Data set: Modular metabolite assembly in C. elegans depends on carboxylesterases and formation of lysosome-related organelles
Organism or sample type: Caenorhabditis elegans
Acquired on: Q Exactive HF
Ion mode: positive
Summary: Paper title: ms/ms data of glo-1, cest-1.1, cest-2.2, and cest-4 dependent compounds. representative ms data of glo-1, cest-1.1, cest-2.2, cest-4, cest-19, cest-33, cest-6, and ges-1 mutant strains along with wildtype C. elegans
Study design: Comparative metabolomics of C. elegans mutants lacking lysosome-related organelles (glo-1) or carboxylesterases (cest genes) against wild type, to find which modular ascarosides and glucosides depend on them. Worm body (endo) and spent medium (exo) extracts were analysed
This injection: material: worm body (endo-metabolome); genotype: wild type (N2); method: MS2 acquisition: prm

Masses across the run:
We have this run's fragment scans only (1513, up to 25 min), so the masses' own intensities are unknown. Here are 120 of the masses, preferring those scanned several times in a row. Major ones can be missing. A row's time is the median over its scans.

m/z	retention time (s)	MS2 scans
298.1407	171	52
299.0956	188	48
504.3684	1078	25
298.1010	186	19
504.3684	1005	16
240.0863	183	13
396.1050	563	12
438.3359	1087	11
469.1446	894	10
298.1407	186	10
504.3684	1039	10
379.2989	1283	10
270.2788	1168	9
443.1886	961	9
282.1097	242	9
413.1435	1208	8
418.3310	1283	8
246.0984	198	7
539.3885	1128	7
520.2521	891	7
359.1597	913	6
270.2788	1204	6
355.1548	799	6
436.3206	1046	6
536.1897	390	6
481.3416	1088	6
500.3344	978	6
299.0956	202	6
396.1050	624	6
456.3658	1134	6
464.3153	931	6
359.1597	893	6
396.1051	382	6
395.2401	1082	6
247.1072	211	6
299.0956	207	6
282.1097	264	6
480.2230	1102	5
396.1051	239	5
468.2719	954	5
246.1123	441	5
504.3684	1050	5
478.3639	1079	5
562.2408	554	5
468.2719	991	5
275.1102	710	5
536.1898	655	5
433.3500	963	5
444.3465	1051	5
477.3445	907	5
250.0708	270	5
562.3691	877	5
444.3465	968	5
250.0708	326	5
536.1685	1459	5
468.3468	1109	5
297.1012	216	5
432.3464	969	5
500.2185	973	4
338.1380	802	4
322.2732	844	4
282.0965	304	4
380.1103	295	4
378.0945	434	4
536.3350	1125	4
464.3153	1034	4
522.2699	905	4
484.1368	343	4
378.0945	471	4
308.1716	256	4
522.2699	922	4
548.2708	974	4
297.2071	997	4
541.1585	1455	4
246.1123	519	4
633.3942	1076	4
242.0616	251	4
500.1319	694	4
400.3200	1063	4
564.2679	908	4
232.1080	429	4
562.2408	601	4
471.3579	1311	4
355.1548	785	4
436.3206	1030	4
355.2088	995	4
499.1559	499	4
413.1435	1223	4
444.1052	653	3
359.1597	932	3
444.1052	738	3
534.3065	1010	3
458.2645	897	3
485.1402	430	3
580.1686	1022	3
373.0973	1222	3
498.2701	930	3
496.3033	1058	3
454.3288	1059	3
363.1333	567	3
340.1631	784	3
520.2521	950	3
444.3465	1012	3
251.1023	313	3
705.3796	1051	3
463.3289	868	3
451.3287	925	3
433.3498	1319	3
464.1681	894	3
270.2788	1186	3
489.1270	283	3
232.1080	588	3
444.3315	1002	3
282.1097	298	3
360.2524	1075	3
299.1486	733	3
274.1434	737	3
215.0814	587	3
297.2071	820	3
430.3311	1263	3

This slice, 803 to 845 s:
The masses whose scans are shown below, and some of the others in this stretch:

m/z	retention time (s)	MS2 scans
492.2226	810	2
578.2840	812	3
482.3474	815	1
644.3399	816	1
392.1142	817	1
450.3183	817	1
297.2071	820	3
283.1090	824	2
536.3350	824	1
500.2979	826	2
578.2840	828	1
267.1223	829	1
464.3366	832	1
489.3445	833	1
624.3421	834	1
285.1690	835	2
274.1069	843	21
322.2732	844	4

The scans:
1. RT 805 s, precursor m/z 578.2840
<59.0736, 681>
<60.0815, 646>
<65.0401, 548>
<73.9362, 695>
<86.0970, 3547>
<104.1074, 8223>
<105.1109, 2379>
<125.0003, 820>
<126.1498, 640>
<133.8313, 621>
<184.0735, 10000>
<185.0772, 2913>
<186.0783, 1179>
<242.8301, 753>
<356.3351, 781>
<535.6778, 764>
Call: Low-mass fragments fit 104.1074 C5H14NO+, 86.0970 C5H12N+, 60.0815 C3H10N+. Possible markers: 104.1074 (choline).

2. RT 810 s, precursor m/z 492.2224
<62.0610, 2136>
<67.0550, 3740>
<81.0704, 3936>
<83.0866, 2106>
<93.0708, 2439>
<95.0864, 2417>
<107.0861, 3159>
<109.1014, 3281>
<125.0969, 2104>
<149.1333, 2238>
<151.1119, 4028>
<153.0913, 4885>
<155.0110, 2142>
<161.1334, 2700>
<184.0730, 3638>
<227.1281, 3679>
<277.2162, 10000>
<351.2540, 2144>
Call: Candidate ion formulas, none certain: C25H34NO9+, score 0.67. Assuming C25H34NO9+: peaks explained: 277.2162 C18H29O2+, 227.1281 C12H19O4+, 161.1334 C12H17+, 153.0913 C9H13O2+, 151.1119 C10H15O+, 149.1333 C11H17+, 125.0969 C8H13O+, 109.1014 C8H13+, 107.0861 C8H11+, 95.0864 C7H11+, 93.0708 C7H9+, 83.0866 C6H11+, 81.0704 C6H9+, 67.0550 C5H7+.

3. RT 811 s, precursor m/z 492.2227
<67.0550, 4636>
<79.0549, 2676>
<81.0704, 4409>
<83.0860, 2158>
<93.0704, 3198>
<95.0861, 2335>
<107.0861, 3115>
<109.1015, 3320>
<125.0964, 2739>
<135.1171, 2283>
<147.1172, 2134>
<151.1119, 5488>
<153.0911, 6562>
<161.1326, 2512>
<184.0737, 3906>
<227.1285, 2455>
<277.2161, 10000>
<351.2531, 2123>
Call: Candidate ion formulas, none certain: C25H34NO9+, score 0.83. Assuming C25H34NO9+: peaks explained: 277.2161 C18H29O2+, 227.1285 C12H19O4+, 161.1326 C12H17+, 153.0911 C9H13O2+, 151.1119 C10H15O+, 147.1172 C11H15+, 135.1171 C10H15+, 125.0964 C8H13O+, 109.1015 C8H13+, 107.0861 C8H11+, 95.0861 C7H11+, 93.0704 C7H9+, 83.0860 C6H11+, 81.0704 C6H9+, 79.0549 C6H7+, 67.0550 C5H7+.

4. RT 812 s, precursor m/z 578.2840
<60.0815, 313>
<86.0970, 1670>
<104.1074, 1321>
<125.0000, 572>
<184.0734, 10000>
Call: Low-mass fragments fit 104.1074 C5H14NO+, 86.0970 C5H12N+. Candidate ion formulas, none certain: C30H41N3NaO7+, score 0.09.

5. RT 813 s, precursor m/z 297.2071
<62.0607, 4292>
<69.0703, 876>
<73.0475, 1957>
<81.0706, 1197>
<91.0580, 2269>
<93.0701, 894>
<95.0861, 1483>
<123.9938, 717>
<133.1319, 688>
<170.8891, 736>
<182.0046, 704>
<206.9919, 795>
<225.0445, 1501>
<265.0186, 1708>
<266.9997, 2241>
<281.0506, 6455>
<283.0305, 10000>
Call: Low-mass fragments fit 95.0861 C7H11+, 93.0701 C7H9+, 81.0706 C6H9+, 69.0703 C5H9+, 62.0607 C2H8NO+.

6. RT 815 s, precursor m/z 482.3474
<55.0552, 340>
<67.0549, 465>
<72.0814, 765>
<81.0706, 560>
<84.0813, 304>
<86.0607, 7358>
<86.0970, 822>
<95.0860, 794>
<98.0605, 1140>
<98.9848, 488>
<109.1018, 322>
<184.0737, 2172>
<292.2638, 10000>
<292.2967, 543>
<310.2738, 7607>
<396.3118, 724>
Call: Candidate ion formulas, none certain: C27H48NO6+, score 0.85. Assuming C27H48NO6+: assigned ions: 396.3118 C23H42NO4+, 310.2738 C19H36NO2+, 292.2638 C19H34NO+, 98.0605 C5H8NO+, 95.0860 C7H11+, 86.0970 C5H12N+, 86.0607 C4H8NO+, 81.0706 C6H9+, 72.0814 C4H10N+, 67.0549 C5H7+.

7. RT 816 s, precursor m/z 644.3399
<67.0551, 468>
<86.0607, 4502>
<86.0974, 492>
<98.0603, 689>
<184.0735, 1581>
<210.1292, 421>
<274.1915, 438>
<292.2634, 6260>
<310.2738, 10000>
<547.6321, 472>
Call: Low-mass fragments fit 98.0603 C5H8NO+, 86.0607 C4H8NO+.

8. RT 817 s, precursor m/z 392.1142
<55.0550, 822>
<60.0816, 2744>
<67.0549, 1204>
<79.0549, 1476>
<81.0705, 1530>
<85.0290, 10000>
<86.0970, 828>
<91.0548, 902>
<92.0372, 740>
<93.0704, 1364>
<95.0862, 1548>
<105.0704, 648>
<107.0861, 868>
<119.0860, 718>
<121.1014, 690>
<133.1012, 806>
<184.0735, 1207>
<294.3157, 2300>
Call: Low-mass fragments fit 133.1012 C10H13+, 121.1014 C9H13+, 119.0860 C9H11+, 107.0861 C8H11+, 105.0704 C8H9+, 95.0862 C7H11+, 93.0704 C7H9+, 91.0548 C7H7+, 86.0970 C5H12N+, 85.0290 C4H5O2+, 81.0705 C6H9+, 79.0549 C6H7+, 67.0549 C5H7+, 60.0816 C3H10N+. Possible markers: 85.0290 (the acylcarnitine marker). Candidate ion formulas, none certain: C22H18NO6+, score 0.08.

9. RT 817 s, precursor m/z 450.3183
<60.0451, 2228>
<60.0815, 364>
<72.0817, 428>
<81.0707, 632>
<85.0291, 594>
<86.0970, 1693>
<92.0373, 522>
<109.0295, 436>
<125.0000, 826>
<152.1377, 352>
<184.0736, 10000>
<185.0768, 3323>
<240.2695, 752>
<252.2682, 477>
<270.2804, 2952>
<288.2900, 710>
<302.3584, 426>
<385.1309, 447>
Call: Low-mass fragments fit 86.0970 C5H12N+, 85.0291 C4H5O2+, 81.0707 C6H9+, 60.0451 C2H6NO+.

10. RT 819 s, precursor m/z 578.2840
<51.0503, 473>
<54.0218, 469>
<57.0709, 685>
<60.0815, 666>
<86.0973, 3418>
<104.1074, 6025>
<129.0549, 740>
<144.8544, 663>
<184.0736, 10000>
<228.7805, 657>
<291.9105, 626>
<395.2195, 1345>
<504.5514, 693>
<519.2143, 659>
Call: Low-mass fragments fit 129.0549 C6H9O3+, 104.1074 C5H14NO+, 86.0973 C5H12N+, 60.0815 C3H10N+. Possible markers: 104.1074 (choline).

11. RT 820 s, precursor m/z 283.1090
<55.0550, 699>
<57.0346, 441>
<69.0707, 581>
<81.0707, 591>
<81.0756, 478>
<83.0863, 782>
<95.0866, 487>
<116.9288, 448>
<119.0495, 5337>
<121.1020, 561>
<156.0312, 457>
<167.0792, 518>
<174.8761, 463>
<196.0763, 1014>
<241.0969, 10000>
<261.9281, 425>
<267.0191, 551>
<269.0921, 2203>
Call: Best ion formula, uncertain: C16H15N2O3+. This scan alone may not settle the call. Confidence 0.65.
Peak assignments: m/z 55.0550 C4H7+ | m/z 57.0346 C3H5O+ | m/z 69.0707 C5H9+ | m/z 81.0707 C6H9+ | m/z 119.0495 C8H7O+ | m/z 196.0763 C13H10NO+ (C3H5NO2 lost) | m/z 241.0969 C14H13N2O2+ (C2H2O lost) | m/z 269.0921 C15H13N2O3+ (CH2 lost)

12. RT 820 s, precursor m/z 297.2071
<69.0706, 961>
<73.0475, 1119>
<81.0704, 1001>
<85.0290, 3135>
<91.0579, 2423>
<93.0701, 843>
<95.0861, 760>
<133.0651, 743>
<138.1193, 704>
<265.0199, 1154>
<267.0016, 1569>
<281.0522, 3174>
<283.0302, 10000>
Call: Low-mass fragments fit 95.0861 C7H11+, 93.0701 C7H9+, 85.0290 C4H5O2+, 81.0704 C6H9+, 69.0706 C5H9+.

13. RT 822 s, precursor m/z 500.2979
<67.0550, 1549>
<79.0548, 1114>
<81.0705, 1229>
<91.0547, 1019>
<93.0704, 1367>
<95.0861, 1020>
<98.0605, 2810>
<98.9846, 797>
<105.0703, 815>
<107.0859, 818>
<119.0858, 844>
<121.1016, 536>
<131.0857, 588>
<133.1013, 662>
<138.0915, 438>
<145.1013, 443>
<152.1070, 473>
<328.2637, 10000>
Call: Low-mass fragments fit 133.1013 C10H13+, 131.0857 C10H11+, 121.1016 C9H13+, 119.0858 C9H11+, 107.0859 C8H11+, 105.0703 C8H9+, 98.0605 C5H8NO+, 95.0861 C7H11+, 93.0704 C7H9+, 91.0547 C7H7+, 81.0705 C6H9+, 79.0548 C6H7+, 67.0550 C5H7+. Candidate ion formulas, none certain: C27H43NNaO6+, score 0.13. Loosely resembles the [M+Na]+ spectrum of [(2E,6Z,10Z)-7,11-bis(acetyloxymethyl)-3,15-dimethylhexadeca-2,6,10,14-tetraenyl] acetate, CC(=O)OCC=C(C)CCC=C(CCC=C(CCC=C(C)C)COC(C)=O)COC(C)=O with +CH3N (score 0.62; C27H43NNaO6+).

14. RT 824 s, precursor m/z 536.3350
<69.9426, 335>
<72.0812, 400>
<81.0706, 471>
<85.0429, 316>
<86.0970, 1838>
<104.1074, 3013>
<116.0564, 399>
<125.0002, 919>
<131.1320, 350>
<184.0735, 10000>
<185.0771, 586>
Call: Tentatively the lipid LPC 18:2;O (C26H50NO8P, [M+H]+). Confidence 0.93.
Peak assignments: m/z 72.0812 C4H10N+ | m/z 81.0706 C6H9+ | m/z 86.0970 C5H12N+ | m/z 104.1074 C5H14NO+ | m/z 125.0002 C2H6O4P+

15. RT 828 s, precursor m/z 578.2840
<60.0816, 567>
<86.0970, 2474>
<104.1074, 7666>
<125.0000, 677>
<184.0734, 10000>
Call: Low-mass fragments fit 104.1074 C5H14NO+, 86.0970 C5H12N+, 60.0816 C3H10N+. Possible markers: 104.1074 (choline). Candidate ion formulas, none certain: C30H41N3NaO7+, score 0.27.

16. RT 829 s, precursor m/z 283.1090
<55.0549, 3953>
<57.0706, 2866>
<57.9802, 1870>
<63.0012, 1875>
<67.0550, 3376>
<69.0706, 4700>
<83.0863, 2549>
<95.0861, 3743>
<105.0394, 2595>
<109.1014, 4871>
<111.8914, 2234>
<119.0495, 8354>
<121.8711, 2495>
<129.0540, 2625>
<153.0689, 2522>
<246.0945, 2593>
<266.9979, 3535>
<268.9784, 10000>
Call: Low-mass fragments fit 109.1014 C8H13+, 95.0861 C7H11+, 83.0863 C6H11+, 69.0706 C5H9+, 67.0550 C5H7+, 57.0706 C4H9+, 55.0549 C4H7+.

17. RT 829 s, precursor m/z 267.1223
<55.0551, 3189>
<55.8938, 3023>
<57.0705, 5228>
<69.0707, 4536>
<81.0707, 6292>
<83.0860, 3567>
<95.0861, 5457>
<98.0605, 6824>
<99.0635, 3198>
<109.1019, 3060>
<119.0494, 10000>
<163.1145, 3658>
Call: Best ion formula, uncertain: C14H19O5+. Confidence 0.55.
Peak assignments: m/z 55.0551 C4H7+ | m/z 57.0705 C4H9+ | m/z 69.0707 C5H9+ | m/z 81.0707 C6H9+ | m/z 83.0860 C6H11+ | m/z 95.0861 C7H11+ | m/z 109.1019 C8H13+ | m/z 119.0494 C8H7O+

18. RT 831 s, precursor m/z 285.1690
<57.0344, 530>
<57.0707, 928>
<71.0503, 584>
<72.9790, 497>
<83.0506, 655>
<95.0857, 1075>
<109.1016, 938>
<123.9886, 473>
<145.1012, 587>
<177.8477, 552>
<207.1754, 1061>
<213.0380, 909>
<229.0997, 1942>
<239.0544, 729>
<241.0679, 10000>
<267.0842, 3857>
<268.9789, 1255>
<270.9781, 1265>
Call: Best ion formula, uncertain: C15H25O5+. This scan alone may not settle the call. Some main peaks are unassigned, so the spectrum may be mixed.

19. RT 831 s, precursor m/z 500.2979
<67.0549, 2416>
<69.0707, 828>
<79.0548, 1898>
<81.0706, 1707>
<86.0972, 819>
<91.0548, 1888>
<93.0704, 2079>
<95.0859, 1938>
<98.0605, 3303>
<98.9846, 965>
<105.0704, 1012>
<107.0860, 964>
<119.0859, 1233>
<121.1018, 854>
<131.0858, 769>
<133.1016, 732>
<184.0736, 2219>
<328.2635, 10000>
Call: Low-mass fragments fit 133.1016 C10H13+, 131.0858 C10H11+, 121.1018 C9H13+, 119.0859 C9H11+, 107.0860 C8H11+, 105.0704 C8H9+, 98.0605 C5H8NO+, 95.0859 C7H11+, 93.0704 C7H9+, 91.0548 C7H7+, 86.0972 C5H12N+, 81.0706 C6H9+, 79.0548 C6H7+, 69.0707 C5H9+, 67.0549 C5H7+. Possible markers: 91.0548 (benzyl or tropylium). Candidate ion formulas, none certain: C27H43NNaO6+, score 0.13. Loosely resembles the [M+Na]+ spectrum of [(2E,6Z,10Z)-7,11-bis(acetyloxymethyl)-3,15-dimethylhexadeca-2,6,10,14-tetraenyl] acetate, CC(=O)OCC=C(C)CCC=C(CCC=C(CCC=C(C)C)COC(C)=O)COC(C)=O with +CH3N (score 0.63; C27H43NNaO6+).

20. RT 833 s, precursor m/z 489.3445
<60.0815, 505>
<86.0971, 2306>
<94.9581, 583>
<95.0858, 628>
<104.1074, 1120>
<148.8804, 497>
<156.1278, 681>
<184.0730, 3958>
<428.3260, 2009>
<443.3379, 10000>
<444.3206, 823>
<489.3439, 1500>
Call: Low-mass fragments fit 104.1074 C5H14NO+, 95.0858 C7H11+, 86.0971 C5H12N+, 60.0815 C3H10N+. Candidate ion formulas, none certain: C27H45N4O4+, score 0.15.

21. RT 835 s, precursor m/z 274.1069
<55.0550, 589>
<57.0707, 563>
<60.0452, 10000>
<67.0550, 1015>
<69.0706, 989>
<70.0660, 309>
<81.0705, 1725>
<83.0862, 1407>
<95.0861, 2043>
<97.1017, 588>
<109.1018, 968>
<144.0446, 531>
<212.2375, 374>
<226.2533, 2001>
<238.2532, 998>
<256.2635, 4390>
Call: Best ion formula, uncertain: C15H16NO4+. This scan alone may not settle the call. Confidence 0.81.
Peak assignments: m/z 55.0550 C4H7+ | m/z 57.0707 C4H9+ | m/z 60.0452 C2H6NO+ | m/z 67.0550 C5H7+ | m/z 69.0706 C5H9+ | m/z 81.0705 C6H9+ | m/z 83.0862 C6H11+ | m/z 95.0861 C7H11+ | m/z 144.0446 C9H6NO+

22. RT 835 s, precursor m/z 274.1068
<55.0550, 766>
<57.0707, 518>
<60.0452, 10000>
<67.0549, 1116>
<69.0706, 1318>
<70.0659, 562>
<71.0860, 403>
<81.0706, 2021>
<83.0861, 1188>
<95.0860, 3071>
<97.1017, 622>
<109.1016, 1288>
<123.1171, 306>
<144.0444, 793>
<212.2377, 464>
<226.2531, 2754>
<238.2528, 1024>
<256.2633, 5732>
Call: Best ion formula, uncertain: C15H16NO4+. This scan alone may not settle the call. Confidence 0.81.
Peak assignments: m/z 55.0550 C4H7+ | m/z 57.0707 C4H9+ | m/z 60.0452 C2H6NO+ | m/z 67.0549 C5H7+ | m/z 69.0706 C5H9+ | m/z 70.0659 C4H8N+ | m/z 71.0860 C5H11+ | m/z 81.0706 C6H9+ | m/z 83.0861 C6H11+ | m/z 95.0860 C7H11+ | m/z 144.0444 C9H6NO+

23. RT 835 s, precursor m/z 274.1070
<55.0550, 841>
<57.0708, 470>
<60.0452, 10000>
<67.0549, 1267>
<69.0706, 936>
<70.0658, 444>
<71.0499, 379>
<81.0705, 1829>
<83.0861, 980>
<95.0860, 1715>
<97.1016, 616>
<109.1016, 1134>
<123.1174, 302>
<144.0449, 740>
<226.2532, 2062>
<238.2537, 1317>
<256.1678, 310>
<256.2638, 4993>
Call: Best ion formula, uncertain: C15H16NO4+. This scan alone may not settle the call. Confidence 0.81.
Peak assignments: m/z 55.0550 C4H7+ | m/z 57.0708 C4H9+ | m/z 60.0452 C2H6NO+ | m/z 67.0549 C5H7+ | m/z 69.0706 C5H9+ | m/z 70.0658 C4H8N+ | m/z 81.0705 C6H9+ | m/z 83.0861 C6H11+ | m/z 95.0860 C7H11+ | m/z 144.0449 C9H6NO+

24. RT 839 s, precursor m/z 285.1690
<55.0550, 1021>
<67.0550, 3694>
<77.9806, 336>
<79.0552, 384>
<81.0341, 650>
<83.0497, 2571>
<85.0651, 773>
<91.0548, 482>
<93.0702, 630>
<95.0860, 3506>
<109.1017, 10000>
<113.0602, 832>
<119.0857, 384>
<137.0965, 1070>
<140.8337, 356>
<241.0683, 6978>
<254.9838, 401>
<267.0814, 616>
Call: Composition C15H25O5+; not identified further. Confidence 0.94.
Peak assignments: m/z 55.0550 C4H7+ | m/z 67.0550 C5H7+ | m/z 81.0341 C5H5O+ | m/z 83.0497 C5H7O+ | m/z 85.0651 C5H9O+ | m/z 91.0548 C7H7+ | m/z 93.0702 C7H9+ | m/z 95.0860 C7H11+ | m/z 109.1017 C8H13+ | m/z 113.0602 C6H9O2+ | m/z 137.0965 C9H13O+

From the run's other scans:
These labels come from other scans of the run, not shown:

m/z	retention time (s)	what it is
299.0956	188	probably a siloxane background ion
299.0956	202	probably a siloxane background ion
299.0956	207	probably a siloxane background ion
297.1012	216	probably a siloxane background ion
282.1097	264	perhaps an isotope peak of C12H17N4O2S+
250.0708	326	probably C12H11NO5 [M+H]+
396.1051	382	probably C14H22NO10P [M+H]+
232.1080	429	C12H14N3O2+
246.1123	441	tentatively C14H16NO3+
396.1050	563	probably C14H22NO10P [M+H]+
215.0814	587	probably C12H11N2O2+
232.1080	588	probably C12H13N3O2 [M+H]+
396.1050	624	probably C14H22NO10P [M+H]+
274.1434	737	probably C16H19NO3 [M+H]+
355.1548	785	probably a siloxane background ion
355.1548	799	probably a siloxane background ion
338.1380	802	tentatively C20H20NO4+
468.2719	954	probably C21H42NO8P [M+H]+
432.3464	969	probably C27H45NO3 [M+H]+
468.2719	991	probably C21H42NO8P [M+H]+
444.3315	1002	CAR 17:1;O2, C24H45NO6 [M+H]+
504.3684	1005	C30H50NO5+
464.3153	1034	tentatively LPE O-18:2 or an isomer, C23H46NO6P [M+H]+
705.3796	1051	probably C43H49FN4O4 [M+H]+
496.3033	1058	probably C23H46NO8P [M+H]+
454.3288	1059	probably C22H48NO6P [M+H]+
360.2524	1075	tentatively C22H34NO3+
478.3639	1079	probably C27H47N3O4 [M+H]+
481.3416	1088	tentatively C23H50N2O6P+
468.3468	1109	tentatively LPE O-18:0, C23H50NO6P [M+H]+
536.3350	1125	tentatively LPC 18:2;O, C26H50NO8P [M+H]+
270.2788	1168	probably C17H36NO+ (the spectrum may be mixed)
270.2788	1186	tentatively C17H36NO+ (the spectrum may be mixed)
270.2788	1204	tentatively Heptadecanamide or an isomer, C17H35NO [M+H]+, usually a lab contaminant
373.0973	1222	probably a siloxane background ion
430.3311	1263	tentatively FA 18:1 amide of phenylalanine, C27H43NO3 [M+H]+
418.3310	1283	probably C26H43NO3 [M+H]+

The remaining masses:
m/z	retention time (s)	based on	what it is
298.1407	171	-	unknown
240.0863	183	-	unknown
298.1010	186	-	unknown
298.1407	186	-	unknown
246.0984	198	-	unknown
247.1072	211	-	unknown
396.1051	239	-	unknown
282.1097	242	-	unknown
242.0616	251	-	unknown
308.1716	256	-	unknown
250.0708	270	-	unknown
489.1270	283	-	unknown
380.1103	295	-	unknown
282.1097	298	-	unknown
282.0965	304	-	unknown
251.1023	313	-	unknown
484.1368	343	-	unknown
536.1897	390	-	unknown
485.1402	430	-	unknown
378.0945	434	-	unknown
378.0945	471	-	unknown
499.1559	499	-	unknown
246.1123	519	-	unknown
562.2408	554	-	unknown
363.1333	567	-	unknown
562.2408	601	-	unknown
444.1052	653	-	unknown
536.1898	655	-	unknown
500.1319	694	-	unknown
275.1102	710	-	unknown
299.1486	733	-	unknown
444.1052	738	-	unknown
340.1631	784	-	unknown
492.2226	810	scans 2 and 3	unknown
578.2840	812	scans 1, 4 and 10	unknown
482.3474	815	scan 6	unknown
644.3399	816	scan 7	unknown
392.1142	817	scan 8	unknown
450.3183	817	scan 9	unknown
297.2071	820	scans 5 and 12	unknown
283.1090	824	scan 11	tentatively C16H15N2O3+
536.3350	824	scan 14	tentatively LPC 18:2;O, C26H50NO8P [M+H]+
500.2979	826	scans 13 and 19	unknown
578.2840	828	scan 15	unknown
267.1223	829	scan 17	tentatively C14H19O5+
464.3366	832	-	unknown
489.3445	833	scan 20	unknown
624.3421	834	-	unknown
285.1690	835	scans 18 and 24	tentatively C15H25O5+ (the spectrum may be mixed)
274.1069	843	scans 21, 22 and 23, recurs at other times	tentatively C15H16NO4+ (perhaps background, or a peak's tail)
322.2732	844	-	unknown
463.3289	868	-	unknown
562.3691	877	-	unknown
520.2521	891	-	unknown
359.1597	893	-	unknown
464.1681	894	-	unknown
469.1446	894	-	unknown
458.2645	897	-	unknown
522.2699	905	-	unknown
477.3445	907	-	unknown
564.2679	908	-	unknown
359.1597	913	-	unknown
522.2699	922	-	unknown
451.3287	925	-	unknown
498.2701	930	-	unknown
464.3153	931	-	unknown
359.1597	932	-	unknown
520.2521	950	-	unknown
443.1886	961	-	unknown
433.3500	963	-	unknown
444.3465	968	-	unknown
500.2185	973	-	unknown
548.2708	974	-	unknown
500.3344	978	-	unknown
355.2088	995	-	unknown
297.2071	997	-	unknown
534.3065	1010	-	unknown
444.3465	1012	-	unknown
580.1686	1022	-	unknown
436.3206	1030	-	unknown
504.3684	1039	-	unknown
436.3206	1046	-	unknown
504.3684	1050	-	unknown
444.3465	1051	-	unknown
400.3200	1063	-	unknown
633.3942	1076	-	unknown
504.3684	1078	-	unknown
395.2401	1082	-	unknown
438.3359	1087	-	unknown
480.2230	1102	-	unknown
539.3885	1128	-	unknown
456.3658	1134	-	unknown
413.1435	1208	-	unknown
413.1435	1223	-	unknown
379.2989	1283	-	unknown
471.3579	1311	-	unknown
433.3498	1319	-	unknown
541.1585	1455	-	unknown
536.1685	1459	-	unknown